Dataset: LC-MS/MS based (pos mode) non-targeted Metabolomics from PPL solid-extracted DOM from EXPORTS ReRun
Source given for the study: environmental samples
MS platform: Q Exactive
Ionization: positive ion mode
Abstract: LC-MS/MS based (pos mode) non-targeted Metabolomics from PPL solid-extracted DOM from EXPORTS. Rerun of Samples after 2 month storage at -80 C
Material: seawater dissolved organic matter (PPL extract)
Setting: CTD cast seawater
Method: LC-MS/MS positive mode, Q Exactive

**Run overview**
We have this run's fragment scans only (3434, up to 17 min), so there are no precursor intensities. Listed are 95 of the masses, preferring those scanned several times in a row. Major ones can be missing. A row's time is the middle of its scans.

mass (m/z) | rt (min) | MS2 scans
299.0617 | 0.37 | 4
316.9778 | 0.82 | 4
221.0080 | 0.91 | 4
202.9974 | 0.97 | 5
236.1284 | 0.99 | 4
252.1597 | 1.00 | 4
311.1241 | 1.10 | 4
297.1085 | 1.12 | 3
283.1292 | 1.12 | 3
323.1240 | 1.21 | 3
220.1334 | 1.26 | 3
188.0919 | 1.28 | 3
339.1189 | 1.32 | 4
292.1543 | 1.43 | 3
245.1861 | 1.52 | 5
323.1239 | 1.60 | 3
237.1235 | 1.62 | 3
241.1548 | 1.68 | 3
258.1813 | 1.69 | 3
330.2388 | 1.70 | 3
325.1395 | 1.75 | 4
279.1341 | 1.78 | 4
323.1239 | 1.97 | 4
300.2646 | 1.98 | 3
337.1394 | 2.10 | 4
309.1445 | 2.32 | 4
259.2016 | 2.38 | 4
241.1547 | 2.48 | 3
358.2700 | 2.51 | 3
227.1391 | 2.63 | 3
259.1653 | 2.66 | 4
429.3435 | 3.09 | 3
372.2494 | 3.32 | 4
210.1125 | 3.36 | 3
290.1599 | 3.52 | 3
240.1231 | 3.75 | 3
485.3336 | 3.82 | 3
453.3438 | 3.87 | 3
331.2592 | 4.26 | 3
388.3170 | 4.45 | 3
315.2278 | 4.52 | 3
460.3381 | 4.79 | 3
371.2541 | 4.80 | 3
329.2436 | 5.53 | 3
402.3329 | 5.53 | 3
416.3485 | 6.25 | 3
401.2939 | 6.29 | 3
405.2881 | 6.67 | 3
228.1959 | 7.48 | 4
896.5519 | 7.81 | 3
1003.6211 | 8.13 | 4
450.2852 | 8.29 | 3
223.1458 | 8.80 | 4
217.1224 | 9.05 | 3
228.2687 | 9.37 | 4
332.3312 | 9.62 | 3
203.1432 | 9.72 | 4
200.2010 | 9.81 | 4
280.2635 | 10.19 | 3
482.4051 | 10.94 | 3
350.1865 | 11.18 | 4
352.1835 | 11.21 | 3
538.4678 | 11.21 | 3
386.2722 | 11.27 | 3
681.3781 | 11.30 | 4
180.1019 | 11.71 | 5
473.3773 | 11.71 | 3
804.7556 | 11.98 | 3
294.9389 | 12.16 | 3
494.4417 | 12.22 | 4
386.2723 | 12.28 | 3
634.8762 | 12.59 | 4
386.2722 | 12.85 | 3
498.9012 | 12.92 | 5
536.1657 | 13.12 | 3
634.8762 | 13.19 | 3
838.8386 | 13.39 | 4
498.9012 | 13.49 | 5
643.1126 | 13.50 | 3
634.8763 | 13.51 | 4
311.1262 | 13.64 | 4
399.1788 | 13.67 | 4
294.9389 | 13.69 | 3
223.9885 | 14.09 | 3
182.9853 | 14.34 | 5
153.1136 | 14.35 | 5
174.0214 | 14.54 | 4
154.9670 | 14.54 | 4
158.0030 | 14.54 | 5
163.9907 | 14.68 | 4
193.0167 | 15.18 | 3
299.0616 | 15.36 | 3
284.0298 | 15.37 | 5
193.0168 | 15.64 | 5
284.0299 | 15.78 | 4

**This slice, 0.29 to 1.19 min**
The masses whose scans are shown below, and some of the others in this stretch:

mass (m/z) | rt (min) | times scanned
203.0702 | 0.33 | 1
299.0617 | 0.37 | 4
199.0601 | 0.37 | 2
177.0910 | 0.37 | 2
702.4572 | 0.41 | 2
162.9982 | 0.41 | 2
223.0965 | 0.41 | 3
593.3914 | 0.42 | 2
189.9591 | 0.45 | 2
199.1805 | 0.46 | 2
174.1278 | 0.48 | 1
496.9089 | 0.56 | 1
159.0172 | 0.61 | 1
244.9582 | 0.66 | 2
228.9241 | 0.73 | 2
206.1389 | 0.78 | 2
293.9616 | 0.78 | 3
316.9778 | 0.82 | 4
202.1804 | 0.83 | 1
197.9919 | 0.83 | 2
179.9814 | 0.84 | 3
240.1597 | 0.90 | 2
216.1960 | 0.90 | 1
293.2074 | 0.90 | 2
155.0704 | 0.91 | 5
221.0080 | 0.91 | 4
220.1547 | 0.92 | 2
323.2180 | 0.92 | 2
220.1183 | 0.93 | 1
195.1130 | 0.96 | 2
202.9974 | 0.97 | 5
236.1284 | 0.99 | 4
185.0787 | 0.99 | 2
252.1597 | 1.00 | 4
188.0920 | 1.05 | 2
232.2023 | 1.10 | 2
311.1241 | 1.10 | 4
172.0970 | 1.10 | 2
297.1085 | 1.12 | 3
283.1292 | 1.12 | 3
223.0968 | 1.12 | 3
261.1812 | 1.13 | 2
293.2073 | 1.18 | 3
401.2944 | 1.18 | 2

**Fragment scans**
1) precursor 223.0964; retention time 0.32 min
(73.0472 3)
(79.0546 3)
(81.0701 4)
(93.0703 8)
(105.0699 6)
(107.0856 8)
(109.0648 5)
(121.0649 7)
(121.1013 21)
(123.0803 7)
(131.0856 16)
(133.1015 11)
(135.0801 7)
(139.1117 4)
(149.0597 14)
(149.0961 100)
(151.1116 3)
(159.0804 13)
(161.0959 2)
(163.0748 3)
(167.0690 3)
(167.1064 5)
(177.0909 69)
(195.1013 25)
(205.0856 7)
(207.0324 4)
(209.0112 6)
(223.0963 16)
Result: Likely formula C12H14O4 ([M+H]+, ion C12H15O4+). Confidence 0.85.
Assigned peaks:
- 93.0703 C7H9+
- 105.0699 C8H9+
- 107.0856 C8H11+
- 109.0648 C7H9O+
- 121.0649 C8H9O+
- 121.1013 C9H13+
- 123.0803 C8H11O+
- 131.0856 C10H11+
- 133.1015 C10H13+
- 135.0801 C9H11O+
- 149.0597 C9H9O2+
- 149.0961 C10H13O+
- 159.0804 C11H11O+
- 167.1064 C10H15O2+
- 177.0909 C11H13O2+
- 195.1013 C11H15O3+
- 205.0856 C12H13O3+
- 223.0963 C12H15O4+ precursor

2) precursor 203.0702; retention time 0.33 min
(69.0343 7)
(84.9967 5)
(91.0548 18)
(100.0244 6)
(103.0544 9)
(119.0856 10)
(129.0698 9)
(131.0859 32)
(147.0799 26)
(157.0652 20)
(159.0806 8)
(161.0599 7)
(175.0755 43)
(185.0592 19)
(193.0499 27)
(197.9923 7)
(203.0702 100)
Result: Ion formula C12H11O3+; adduct and structure open. Confidence 1.00.
Assigned peaks:
- 69.0343 C4H5O+
- 91.0548 C7H7+
- 103.0544 C8H7+
- 119.0856 C9H11+
- 129.0698 C10H9+
- 131.0859 C10H11+
- 147.0799 C10H11O+
- 157.0652 C11H9O+
- 159.0806 C11H11O+
- 161.0599 C10H9O2+
- 175.0755 C11H11O2+
- 203.0702 C12H11O3+ precursor

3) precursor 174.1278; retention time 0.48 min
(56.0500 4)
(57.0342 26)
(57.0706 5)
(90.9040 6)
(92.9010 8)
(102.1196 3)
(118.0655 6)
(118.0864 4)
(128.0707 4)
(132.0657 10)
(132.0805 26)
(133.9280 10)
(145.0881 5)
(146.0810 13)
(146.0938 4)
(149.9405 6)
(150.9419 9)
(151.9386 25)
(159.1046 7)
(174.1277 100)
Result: Ion formula C12H16N+; adduct and structure open.

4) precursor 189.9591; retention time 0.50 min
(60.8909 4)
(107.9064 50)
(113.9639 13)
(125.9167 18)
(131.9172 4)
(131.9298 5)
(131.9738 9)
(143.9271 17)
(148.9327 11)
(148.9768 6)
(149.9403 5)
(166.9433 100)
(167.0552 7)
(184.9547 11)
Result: Reads as inorganic or metal-containing ion. Confidence 0.80.

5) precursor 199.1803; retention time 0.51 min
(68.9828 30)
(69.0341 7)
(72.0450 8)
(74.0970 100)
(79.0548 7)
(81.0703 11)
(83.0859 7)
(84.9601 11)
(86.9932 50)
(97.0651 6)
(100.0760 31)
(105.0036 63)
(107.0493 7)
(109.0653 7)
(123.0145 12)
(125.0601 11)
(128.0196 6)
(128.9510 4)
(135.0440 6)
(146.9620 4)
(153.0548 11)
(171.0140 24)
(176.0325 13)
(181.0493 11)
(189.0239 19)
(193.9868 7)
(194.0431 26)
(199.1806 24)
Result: Ion formula C11H23N2O+; adduct and structure open. A better scan would help confirm this. Some main peaks are unassigned, so the spectrum may be mixed.

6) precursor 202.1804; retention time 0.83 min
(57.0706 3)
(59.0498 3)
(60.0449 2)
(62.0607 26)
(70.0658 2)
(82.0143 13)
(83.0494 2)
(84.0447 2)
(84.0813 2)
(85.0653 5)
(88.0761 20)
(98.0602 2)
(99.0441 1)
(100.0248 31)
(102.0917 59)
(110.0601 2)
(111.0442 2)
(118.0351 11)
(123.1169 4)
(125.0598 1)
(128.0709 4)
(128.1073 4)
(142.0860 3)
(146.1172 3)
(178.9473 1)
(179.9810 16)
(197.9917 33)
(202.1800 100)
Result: Likely formula C11H23NO2 ([M+H]+, ion C11H24NO2+). Confidence 0.85.
Structure candidates for C11H23NO2 [M+H]+, most likely first:
- 11% 4-Hydroxy-1-(2-hydroxyethyl)-2,2,6,6-tetramethylpiperidine, CC1(C)CC(O)CC(C)(C)N1CCO
- 89% something else
Assigned peaks:
- 57.0706 C4H9+
- 59.0498 C3H7O+
- 62.0607 C2H8NO+
- 85.0653 C5H9O+
- 88.0761 C4H10NO+
- 102.0917 C5H12NO+
- 123.1169 C9H15+
- 128.1073 C7H14NO+
- 146.1172 C7H16NO2+
- 202.1800 C11H24NO2+ precursor

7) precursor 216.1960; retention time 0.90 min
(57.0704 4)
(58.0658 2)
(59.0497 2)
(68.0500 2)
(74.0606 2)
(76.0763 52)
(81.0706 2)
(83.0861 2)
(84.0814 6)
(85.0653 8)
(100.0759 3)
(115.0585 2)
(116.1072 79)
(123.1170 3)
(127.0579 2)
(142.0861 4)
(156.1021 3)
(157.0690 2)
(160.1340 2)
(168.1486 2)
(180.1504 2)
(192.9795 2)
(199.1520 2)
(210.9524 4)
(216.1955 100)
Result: Level 3: related to the [M+H]+ ion of 4-Hydroxy-1-(2-hydroxyethyl)-2,2,6,6-tetramethylpiperidine, CC1(C)CC(O)CC(C)(C)N1CCO, with +CH2 (+14.0157 Da). Ion C12H26NO2+, neutral C12H25NO2. The formula is firmer than the structure.
Assigned peaks:
- 57.0704 C4H9+
- 58.0658 C3H8N+
- 59.0497 C3H7O+
- 76.0763 C3H10NO+
- 81.0706 C6H9+
- 83.0861 C6H11+
- 84.0814 C5H10N+
- 85.0653 C5H9O+
- 116.1072 C6H14NO+
- 123.1170 C9H15+
- 216.1955 C12H26NO2+ precursor

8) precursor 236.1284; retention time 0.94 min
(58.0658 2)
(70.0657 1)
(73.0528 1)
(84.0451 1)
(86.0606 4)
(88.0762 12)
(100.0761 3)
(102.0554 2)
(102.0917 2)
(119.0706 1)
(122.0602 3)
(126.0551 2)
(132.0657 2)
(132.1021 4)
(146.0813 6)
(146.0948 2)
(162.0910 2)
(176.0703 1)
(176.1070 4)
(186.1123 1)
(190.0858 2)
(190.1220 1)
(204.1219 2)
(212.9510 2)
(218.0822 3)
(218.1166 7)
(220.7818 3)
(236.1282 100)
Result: Ion formula C13H18NO3+; adduct and structure open. Confidence 0.95.
Assigned peaks:
- 58.0658 C3H8N+
- 70.0657 C4H8N+
- 84.0451 C4H6NO+
- 86.0606 C4H8NO+
- 88.0762 C4H10NO+
- 100.0761 C5H10NO+
- 102.0554 C4H8NO2+
- 102.0917 C5H12NO+
- 119.0706 C5H11O3+
- 122.0602 C7H8NO+
- 126.0551 C6H8NO2+
- 132.0657 C5H10NO3+
- 132.1021 C6H14NO2+
- 146.0813 C6H12NO3+
- 162.0910 C10H12NO+
- 176.0703 C10H10NO2+
- 176.1070 C11H14NO+
- 186.1123 C9H16NO3+
- 190.0858 C11H12NO2+
- 236.1282 C13H18NO3+ precursor

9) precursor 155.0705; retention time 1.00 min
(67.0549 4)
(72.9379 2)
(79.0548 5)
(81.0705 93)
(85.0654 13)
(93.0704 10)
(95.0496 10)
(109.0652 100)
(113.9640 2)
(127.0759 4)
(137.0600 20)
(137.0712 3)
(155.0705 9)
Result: Likely formula C8H10O3 ([M+H]+, ion C8H11O3+). Confidence 0.75.
Assigned peaks:
- 79.0548 C6H7+
- 81.0705 C6H9+
- 85.0654 C5H9O+
- 93.0704 C7H9+
- 95.0496 C6H7O+
- 109.0652 C7H9O+
- 137.0600 C8H9O2+
- 155.0705 C8H11O3+ precursor

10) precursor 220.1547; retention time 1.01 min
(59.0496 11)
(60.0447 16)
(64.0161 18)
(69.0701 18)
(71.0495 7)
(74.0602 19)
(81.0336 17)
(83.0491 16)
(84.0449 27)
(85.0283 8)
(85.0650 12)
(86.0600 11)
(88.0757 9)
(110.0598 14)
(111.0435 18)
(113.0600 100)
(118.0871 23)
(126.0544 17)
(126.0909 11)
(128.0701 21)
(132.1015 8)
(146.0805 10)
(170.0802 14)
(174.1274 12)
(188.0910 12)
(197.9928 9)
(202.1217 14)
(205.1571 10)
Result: Best ion formula, uncertain: C10H22NO4+. A better scan would help confirm this. Confidence 0.77.
Assigned peaks:
- 59.0496 C3H7O+
- 60.0447 C2H6NO+
- 69.0701 C5H9+
- 71.0495 C4H7O+
- 74.0602 C3H8NO+
- 81.0336 C5H5O+
- 83.0491 C5H7O+
- 84.0449 C4H6NO+
- 85.0283 C4H5O2+
- 85.0650 C5H9O+
- 86.0600 C4H8NO+
- 88.0757 C4H10NO+
- 110.0598 C6H8NO+
- 111.0435 C6H7O2+
- 113.0600 C6H9O2+
- 118.0871 C5H12NO2+
- 126.0909 C7H12NO+
- 132.1015 C6H14NO2+

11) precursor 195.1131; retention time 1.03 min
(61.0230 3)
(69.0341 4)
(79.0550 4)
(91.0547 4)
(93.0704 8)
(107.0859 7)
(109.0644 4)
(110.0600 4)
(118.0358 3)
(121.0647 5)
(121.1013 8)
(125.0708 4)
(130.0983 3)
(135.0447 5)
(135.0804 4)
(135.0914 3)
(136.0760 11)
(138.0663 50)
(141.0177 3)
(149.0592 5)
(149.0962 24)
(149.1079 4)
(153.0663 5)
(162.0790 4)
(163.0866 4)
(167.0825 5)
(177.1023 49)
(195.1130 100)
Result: Ion formula C10H15N2O2+; adduct and structure open. Confidence 0.96.
Assigned peaks:
- 69.0341 C4H5O+
- 79.0550 C6H7+
- 91.0547 C7H7+
- 93.0704 C7H9+
- 107.0859 C8H11+
- 109.0644 C7H9O+
- 110.0600 C6H8NO+
- 121.0647 C8H9O+
- 121.1013 C9H13+
- 125.0708 C6H9N2O+
- 135.0447 C8H7O2+
- 135.0804 C9H11O+
- 135.0914 C8H11N2+
- 136.0760 C8H10NO+
- 149.0592 C9H9O2+
- 149.1079 C9H13N2+
- 153.0663 C7H9N2O2+
- 163.0866 C9H11N2O+
- 167.0825 C8H11N2O2+
- 177.1023 C10H13N2O+
- 195.1130 C10H15N2O2+ precursor

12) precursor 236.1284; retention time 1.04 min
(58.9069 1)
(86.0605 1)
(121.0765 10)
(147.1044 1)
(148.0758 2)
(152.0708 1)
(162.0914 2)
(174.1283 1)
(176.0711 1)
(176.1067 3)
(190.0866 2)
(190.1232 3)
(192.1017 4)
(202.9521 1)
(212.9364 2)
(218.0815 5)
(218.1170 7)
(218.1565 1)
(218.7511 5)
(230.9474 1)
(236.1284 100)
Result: Best ion formula, uncertain: C13H18NO3+.

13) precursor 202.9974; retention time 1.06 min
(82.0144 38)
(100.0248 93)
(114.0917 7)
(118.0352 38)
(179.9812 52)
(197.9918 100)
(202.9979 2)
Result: Probably not a sample metabolite as such: magnesium adduct ion, MgC4H7N2O4S+. Confidence 0.50.

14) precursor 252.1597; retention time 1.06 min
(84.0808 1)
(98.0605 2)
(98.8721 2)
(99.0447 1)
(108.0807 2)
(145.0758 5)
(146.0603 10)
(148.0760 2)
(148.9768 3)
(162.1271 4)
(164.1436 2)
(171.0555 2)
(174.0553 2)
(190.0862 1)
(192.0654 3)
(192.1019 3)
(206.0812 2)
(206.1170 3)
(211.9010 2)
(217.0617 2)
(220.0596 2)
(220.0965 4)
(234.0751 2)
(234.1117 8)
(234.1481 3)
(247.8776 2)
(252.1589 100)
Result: Best ion formula, uncertain: C14H22NO3+. A better scan would help confirm this.

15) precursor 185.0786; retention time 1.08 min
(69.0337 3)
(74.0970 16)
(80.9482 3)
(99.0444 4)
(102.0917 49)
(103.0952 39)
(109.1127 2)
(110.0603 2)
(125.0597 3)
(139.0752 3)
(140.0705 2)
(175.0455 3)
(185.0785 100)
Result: By mass alone: 140.0705 C7H10NO2+, 110.0603 C6H8NO+.

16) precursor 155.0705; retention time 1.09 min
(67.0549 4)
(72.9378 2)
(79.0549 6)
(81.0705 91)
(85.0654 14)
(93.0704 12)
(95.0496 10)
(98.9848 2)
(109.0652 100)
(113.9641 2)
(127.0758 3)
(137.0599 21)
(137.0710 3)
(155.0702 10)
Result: Likely formula C8H10O3 ([M+H]+, ion C8H11O3+). Confidence 0.75.
Assigned peaks:
- 79.0549 C6H7+
- 81.0705 C6H9+
- 85.0654 C5H9O+
- 93.0704 C7H9+
- 95.0496 C6H7O+
- 109.0652 C7H9O+
- 137.0599 C8H9O2+
- 155.0702 C8H11O3+ precursor

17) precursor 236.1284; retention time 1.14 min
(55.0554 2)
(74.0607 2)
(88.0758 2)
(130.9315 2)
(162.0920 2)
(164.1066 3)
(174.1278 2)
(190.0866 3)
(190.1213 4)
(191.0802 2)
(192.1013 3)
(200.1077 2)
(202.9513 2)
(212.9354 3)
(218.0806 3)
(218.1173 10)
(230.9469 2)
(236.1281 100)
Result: Ion formula C13H18NO3+; adduct and structure open. Confidence 0.95.
Assigned peaks:
- 55.0554 C4H7+
- 74.0607 C3H8NO+
- 88.0758 C4H10NO+
- 162.0920 C10H12NO+
- 164.1066 C10H14NO+
- 174.1278 C12H16N+
- 190.0866 C11H12NO2+
- 200.1077 C13H14NO+
- 218.1173 C13H16NO2+
- 236.1281 C13H18NO3+ precursor

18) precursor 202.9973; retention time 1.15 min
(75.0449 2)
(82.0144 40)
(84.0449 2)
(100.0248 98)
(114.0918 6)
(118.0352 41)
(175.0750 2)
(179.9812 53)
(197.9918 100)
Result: Probably not a sample metabolite as such: magnesium adduct ion, MgC4H7N2O4S+. Confidence 0.50.

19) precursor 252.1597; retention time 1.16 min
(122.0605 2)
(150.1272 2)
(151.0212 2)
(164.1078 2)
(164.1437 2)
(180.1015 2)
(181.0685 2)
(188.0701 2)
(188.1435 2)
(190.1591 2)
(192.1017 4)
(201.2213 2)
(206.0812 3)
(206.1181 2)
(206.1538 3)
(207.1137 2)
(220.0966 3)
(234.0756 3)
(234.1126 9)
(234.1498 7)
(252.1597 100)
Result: Best ion formula, uncertain: C14H22NO3+. Confidence 0.79.
Assigned peaks:
- 122.0605 C7H8NO+
- 150.1272 C10H16N+
- 164.1078 C10H14NO+
- 164.1437 C11H18N+
- 180.1015 C10H14NO2+
- 188.1435 C13H18N+
- 190.1591 C13H20N+
- 192.1017 C11H14NO2+
- 206.1181 C12H16NO2+
- 206.1538 C13H20NO+
- 234.1498 C14H20NO2+
- 252.1597 C14H22NO3+ precursor

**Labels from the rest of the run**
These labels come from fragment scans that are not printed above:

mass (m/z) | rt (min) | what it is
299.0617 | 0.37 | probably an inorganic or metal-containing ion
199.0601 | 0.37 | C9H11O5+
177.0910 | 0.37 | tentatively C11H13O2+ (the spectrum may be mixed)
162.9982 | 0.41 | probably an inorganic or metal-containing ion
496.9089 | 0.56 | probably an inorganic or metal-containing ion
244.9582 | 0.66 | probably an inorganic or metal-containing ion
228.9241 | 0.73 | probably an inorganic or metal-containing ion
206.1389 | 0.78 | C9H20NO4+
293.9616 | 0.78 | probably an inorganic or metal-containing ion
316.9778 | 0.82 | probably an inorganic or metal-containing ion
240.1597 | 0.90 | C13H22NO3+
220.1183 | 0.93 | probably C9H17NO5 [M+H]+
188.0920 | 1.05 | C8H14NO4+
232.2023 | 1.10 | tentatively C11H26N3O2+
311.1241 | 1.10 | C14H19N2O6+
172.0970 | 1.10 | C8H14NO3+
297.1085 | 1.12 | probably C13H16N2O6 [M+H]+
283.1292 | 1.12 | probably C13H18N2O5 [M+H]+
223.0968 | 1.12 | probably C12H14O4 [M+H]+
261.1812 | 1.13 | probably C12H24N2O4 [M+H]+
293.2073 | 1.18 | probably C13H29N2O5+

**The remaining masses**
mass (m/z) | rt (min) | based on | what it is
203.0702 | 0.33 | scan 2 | C12H11O3+
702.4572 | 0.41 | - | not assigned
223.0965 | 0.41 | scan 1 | probably C12H14O4 [M+H]+
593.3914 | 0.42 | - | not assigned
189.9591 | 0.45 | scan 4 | probably an inorganic or metal-containing ion
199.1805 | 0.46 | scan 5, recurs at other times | probably C11H23N2O+ (the spectrum may be mixed) (perhaps background, or a peak's tail)
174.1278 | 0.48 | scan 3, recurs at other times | probably C12H16N+ (perhaps background, or a peak's tail)
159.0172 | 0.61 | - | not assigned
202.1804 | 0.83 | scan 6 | probably C11H23NO2 [M+H]+
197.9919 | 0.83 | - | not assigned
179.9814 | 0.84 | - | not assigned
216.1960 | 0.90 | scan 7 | probably C12H25NO2 [M+H]+
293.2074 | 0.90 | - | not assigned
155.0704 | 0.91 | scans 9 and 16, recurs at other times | probably C8H10O3 [M+H]+ (perhaps background, or a peak's tail)
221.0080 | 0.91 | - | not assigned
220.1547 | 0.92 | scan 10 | tentatively C10H22NO4+
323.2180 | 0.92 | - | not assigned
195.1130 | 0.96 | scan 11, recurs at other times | C10H15N2O2+ (perhaps background, or a peak's tail)
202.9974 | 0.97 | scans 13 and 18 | probably a magnesium adduct ion
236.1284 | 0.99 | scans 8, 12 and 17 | C13H18NO3+
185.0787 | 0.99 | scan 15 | not assigned
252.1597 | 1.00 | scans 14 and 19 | tentatively C14H22NO3+
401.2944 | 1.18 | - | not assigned